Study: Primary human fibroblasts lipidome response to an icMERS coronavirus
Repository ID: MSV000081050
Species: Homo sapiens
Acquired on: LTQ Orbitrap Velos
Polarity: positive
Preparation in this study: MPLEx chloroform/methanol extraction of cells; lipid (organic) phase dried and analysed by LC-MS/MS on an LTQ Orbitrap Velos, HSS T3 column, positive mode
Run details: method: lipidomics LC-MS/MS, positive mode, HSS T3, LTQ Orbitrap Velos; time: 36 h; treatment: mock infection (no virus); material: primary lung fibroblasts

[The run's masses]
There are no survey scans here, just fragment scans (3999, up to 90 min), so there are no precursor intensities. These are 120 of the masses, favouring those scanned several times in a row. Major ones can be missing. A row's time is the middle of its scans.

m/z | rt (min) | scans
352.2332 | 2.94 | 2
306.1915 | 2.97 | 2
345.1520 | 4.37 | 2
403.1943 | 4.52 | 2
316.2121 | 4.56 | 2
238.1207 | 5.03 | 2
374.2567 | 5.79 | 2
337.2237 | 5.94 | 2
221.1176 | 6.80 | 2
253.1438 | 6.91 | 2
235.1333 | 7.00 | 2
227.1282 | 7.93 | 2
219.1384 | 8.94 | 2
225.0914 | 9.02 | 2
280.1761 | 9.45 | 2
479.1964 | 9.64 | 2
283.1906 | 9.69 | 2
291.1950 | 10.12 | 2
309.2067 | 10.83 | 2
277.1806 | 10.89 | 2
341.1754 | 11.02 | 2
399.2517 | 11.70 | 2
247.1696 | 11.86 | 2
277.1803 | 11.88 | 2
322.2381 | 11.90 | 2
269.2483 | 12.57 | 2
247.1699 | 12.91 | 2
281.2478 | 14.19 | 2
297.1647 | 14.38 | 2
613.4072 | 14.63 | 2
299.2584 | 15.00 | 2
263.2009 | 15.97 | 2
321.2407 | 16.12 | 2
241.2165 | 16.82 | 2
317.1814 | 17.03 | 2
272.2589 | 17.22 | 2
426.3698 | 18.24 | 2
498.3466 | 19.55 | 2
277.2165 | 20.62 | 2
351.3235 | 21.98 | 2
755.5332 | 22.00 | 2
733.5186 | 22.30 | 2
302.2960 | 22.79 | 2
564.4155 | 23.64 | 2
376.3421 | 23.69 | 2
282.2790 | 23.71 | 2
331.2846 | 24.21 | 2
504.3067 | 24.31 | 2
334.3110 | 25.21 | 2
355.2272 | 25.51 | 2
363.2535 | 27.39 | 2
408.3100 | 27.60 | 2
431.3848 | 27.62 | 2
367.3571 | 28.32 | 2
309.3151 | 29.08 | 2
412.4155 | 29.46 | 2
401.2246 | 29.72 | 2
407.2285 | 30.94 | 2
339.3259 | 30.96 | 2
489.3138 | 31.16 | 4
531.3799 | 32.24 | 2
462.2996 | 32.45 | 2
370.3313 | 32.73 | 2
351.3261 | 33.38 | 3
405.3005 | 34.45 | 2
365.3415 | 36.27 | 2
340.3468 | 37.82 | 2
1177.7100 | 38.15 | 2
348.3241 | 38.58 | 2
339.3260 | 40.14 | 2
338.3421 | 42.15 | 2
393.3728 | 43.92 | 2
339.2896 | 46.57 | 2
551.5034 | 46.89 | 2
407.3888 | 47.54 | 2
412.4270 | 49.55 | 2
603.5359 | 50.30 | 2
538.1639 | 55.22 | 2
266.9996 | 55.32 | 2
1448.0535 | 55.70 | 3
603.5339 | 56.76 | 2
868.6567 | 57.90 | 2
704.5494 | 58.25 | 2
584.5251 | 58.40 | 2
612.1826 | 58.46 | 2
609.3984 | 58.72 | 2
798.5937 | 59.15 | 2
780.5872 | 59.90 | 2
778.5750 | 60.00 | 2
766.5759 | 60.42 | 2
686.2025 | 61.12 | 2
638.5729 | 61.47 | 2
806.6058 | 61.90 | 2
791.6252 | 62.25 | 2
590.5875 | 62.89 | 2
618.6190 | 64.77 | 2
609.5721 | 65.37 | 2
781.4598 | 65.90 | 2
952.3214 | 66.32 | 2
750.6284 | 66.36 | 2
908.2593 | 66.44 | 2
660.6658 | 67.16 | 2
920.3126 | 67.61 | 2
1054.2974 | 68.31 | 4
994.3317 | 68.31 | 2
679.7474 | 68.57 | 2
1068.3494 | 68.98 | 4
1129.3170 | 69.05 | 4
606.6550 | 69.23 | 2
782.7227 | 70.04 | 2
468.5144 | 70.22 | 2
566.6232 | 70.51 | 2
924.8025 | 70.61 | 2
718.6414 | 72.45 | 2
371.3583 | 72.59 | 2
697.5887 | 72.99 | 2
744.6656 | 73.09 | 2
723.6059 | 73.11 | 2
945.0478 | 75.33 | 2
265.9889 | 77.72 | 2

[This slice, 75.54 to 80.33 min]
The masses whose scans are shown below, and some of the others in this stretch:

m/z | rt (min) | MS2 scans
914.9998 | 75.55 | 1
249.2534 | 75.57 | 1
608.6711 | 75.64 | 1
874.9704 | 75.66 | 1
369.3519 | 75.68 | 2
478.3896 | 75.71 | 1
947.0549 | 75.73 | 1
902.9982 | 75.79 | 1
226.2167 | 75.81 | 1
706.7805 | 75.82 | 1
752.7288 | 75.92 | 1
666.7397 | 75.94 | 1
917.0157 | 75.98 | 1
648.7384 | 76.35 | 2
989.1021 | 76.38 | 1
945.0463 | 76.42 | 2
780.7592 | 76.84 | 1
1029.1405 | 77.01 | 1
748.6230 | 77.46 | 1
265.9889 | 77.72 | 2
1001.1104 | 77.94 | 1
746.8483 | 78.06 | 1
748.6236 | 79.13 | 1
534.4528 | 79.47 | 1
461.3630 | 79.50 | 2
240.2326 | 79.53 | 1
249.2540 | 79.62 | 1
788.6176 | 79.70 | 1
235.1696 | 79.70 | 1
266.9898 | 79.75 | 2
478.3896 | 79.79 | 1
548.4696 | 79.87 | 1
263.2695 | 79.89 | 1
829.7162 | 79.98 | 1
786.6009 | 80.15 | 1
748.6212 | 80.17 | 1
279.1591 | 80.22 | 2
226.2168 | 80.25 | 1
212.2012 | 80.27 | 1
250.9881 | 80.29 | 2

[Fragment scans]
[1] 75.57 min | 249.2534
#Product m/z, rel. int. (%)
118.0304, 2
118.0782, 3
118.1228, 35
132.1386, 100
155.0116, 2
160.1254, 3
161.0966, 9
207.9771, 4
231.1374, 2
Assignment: Fragments with one fitting formula: 132.1386 C7H18NO+, 118.1228 C6H16NO+.

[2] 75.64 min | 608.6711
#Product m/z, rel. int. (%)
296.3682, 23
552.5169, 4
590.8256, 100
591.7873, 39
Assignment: Reads as inorganic or metal-containing ion.

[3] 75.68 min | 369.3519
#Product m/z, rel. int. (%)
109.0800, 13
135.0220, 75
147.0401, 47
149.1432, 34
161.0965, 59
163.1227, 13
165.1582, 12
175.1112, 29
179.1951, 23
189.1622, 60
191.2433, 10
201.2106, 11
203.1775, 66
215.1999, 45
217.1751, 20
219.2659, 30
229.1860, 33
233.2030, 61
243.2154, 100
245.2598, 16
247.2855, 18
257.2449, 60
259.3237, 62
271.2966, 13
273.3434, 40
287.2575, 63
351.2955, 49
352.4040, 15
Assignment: Composition C27H45+; not identified further. A better scan would help confirm this. Much of the strong signal is not assigned to this ion.

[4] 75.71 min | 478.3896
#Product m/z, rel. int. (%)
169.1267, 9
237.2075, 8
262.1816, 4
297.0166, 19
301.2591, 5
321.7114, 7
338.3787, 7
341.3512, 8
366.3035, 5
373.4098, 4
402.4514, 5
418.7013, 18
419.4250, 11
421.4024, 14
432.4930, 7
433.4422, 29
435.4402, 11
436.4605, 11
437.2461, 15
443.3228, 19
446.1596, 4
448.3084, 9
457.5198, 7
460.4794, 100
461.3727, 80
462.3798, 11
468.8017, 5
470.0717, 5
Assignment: Best ion formula, uncertain: C29H52NO4+. A better scan would help confirm this. Much of the strong signal is not assigned to this ion.

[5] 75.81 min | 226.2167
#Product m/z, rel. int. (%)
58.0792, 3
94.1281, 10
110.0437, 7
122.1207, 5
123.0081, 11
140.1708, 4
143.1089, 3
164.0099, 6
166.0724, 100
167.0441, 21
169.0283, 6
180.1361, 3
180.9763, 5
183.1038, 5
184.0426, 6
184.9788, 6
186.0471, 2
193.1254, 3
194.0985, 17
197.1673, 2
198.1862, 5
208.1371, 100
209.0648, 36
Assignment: Composition C14H28NO+; not identified further. A better scan would help confirm this. Much of the strong signal is not assigned to this ion.

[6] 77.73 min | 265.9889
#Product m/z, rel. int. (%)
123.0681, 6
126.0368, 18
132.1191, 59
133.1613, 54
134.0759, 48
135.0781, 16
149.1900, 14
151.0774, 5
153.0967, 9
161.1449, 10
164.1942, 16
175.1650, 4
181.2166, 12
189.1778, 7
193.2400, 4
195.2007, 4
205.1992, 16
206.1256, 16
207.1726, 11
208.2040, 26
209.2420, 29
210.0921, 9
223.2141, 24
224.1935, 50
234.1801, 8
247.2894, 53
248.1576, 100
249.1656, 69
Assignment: Reads as inorganic or metal-containing ion. A better scan would help confirm this.

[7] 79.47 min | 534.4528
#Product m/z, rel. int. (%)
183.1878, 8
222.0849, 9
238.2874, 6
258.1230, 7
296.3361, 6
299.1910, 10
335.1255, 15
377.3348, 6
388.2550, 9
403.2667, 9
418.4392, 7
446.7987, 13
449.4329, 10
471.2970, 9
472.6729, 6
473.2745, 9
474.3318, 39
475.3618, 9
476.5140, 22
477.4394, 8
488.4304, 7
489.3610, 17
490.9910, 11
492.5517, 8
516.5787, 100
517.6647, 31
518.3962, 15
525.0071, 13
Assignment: Composition C33H60NO4+; not identified further. A better scan would help confirm this.

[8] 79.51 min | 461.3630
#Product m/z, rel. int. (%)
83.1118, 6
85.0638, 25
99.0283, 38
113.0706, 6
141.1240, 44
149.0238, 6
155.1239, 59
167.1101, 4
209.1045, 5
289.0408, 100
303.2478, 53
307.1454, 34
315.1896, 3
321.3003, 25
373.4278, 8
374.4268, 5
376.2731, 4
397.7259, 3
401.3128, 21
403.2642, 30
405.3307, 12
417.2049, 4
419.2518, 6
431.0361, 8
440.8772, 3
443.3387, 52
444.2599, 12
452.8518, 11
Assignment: Composition C29H49O4+; not identified further. A better scan would help confirm this. Much of the strong signal is not assigned to this ion.

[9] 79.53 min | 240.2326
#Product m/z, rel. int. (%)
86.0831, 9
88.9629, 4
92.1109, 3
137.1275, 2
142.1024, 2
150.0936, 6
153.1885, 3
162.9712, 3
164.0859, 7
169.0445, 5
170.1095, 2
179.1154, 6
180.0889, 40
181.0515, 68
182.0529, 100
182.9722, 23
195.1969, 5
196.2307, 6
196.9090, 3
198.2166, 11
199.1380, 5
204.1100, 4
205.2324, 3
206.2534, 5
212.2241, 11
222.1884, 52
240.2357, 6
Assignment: Best ion formula, uncertain: C15H30NO+. A better scan would help confirm this. Much of the strong signal is not assigned to this ion.

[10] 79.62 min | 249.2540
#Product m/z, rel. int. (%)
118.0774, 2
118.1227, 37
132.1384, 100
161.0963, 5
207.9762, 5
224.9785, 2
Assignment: Fragments with one fitting formula: 132.1384 C7H18NO+, 118.1227 C6H16NO+.

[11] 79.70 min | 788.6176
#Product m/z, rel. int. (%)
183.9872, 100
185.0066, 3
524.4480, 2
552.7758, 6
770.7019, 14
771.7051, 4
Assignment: Best ion formula, uncertain: C44H87NO8P+. A better scan would help confirm this.

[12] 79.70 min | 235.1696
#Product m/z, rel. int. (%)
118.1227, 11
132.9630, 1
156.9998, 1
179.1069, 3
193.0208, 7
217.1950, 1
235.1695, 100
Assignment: Best ion formula, uncertain: C15H23O2+. The call may need more than this one scan.

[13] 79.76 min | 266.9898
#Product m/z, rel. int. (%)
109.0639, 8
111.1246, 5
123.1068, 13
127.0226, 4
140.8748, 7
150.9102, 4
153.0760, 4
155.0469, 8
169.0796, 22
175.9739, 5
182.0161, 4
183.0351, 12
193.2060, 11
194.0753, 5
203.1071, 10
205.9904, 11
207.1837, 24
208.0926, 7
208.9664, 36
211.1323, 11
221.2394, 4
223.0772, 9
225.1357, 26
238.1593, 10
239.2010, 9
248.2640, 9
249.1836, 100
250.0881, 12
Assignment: Reads as inorganic or metal-containing ion. A better scan would help confirm this.

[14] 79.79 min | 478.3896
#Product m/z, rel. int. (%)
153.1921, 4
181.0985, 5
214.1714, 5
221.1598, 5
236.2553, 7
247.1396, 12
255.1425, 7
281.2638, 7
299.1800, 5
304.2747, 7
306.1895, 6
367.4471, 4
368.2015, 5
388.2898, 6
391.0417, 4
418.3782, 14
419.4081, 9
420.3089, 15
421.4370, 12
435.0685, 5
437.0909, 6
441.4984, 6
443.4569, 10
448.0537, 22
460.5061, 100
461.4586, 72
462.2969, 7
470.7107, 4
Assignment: Best ion formula, uncertain: C29H52NO4+. A better scan would help confirm this. Much of the strong signal is not assigned to this ion.

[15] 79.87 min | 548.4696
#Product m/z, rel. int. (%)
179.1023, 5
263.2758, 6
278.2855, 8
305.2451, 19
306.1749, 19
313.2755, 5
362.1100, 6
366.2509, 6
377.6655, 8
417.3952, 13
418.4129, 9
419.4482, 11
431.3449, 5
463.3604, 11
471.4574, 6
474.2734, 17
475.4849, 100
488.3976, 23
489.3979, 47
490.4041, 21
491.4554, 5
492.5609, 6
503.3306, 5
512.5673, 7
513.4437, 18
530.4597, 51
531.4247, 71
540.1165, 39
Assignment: Neutral losses: H2O to 530.4597, C3H9N to 489.3979.

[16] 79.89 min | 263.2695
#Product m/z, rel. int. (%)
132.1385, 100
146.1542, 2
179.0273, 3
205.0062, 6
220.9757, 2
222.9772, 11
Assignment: Best ion formula, uncertain: C14H35N2O2+.
Fragment ions:
  m/z 132.1385 C7H18NO+

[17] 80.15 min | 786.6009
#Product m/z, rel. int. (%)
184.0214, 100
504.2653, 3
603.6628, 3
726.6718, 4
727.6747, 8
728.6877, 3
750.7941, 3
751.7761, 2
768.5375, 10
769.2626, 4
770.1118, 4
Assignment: Best ion formula, uncertain: C44H85NO8P+.

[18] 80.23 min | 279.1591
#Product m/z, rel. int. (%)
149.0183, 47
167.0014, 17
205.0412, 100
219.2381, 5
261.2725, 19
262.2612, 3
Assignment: Best ion formula, uncertain: C16H23O4+. Much of the strong signal is not assigned to this ion.

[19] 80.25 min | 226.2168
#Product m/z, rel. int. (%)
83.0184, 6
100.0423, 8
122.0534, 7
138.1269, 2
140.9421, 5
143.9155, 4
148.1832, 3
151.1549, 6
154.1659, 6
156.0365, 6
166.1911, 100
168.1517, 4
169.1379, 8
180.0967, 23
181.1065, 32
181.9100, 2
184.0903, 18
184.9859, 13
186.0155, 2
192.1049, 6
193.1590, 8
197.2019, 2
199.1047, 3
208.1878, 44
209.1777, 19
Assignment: Best ion formula, uncertain: C14H28NO+. Much of the strong signal is not assigned to this ion.

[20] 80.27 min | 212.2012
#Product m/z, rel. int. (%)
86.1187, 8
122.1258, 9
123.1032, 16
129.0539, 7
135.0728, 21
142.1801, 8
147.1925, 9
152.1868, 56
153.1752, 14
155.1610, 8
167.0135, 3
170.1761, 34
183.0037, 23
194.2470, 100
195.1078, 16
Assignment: Best ion formula, uncertain: C13H26NO+. Much of the strong signal is not assigned to this ion.

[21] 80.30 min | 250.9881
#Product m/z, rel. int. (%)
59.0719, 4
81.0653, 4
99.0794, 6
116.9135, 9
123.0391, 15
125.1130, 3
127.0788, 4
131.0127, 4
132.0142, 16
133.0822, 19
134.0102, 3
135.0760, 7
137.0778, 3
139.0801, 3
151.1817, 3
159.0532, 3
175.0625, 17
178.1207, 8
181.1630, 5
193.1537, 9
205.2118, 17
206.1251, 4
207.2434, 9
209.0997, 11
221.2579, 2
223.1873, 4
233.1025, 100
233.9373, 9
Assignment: Reads as inorganic or metal-containing ion. A better scan would help confirm this.

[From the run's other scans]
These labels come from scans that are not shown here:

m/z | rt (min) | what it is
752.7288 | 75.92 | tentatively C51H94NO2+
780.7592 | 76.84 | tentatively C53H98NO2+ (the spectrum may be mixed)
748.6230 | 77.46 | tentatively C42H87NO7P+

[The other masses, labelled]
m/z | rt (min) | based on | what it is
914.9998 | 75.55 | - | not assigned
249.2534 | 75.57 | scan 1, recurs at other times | not assigned (perhaps background, or a peak's tail)
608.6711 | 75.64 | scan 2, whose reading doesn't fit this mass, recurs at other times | not assigned (perhaps background, or a peak's tail)
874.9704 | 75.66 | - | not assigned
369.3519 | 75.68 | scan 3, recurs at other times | probably C27H45+ (the spectrum may be mixed) (perhaps background, or a peak's tail)
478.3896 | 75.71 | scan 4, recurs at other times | tentatively C29H52NO4+ (the spectrum may be mixed) (perhaps background, or a peak's tail)
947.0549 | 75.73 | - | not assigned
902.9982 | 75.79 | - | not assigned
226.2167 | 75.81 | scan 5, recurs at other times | probably C14H28NO+ (the spectrum may be mixed) (perhaps background, or a peak's tail)
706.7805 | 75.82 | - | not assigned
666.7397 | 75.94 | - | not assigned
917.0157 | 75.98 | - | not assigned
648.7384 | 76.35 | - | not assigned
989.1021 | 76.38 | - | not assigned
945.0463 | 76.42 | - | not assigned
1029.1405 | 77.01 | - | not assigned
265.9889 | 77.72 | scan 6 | probably an inorganic or metal-containing ion
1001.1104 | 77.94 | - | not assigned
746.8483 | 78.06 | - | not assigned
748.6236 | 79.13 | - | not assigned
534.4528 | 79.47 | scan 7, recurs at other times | probably C33H60NO4+ (perhaps background, or a peak's tail)
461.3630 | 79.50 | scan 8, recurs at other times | probably C29H49O4+ (the spectrum may be mixed) (perhaps background, or a peak's tail)
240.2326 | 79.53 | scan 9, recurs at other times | tentatively C15H30NO+ (the spectrum may be mixed) (perhaps background, or a peak's tail)
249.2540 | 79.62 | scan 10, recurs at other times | not assigned (perhaps background, or a peak's tail)
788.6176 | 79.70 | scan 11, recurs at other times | tentatively C44H87NO8P+ (perhaps background, or a peak's tail)
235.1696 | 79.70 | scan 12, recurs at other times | tentatively C15H23O2+ (perhaps background, or a peak's tail)
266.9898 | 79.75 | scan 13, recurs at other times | probably an inorganic or metal-containing ion (perhaps background, or a peak's tail)
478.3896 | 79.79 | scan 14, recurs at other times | tentatively C29H52NO4+ (the spectrum may be mixed) (perhaps background, or a peak's tail)
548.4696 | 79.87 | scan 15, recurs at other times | not assigned (perhaps background, or a peak's tail)
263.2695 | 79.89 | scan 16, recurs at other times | tentatively C14H35N2O2+ (perhaps background, or a peak's tail)
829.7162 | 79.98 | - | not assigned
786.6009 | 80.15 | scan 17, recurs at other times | tentatively C44H85NO8P+ (perhaps background, or a peak's tail)
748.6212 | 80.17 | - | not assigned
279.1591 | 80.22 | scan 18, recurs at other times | tentatively C16H23O4+ (the spectrum may be mixed) (perhaps background, or a peak's tail)
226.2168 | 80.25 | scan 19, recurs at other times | tentatively C14H28NO+ (the spectrum may be mixed) (perhaps background, or a peak's tail)
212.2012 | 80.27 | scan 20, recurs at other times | tentatively C13H26NO+ (the spectrum may be mixed) (perhaps background, or a peak's tail)
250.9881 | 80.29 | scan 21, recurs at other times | probably an inorganic or metal-containing ion (perhaps background, or a peak's tail)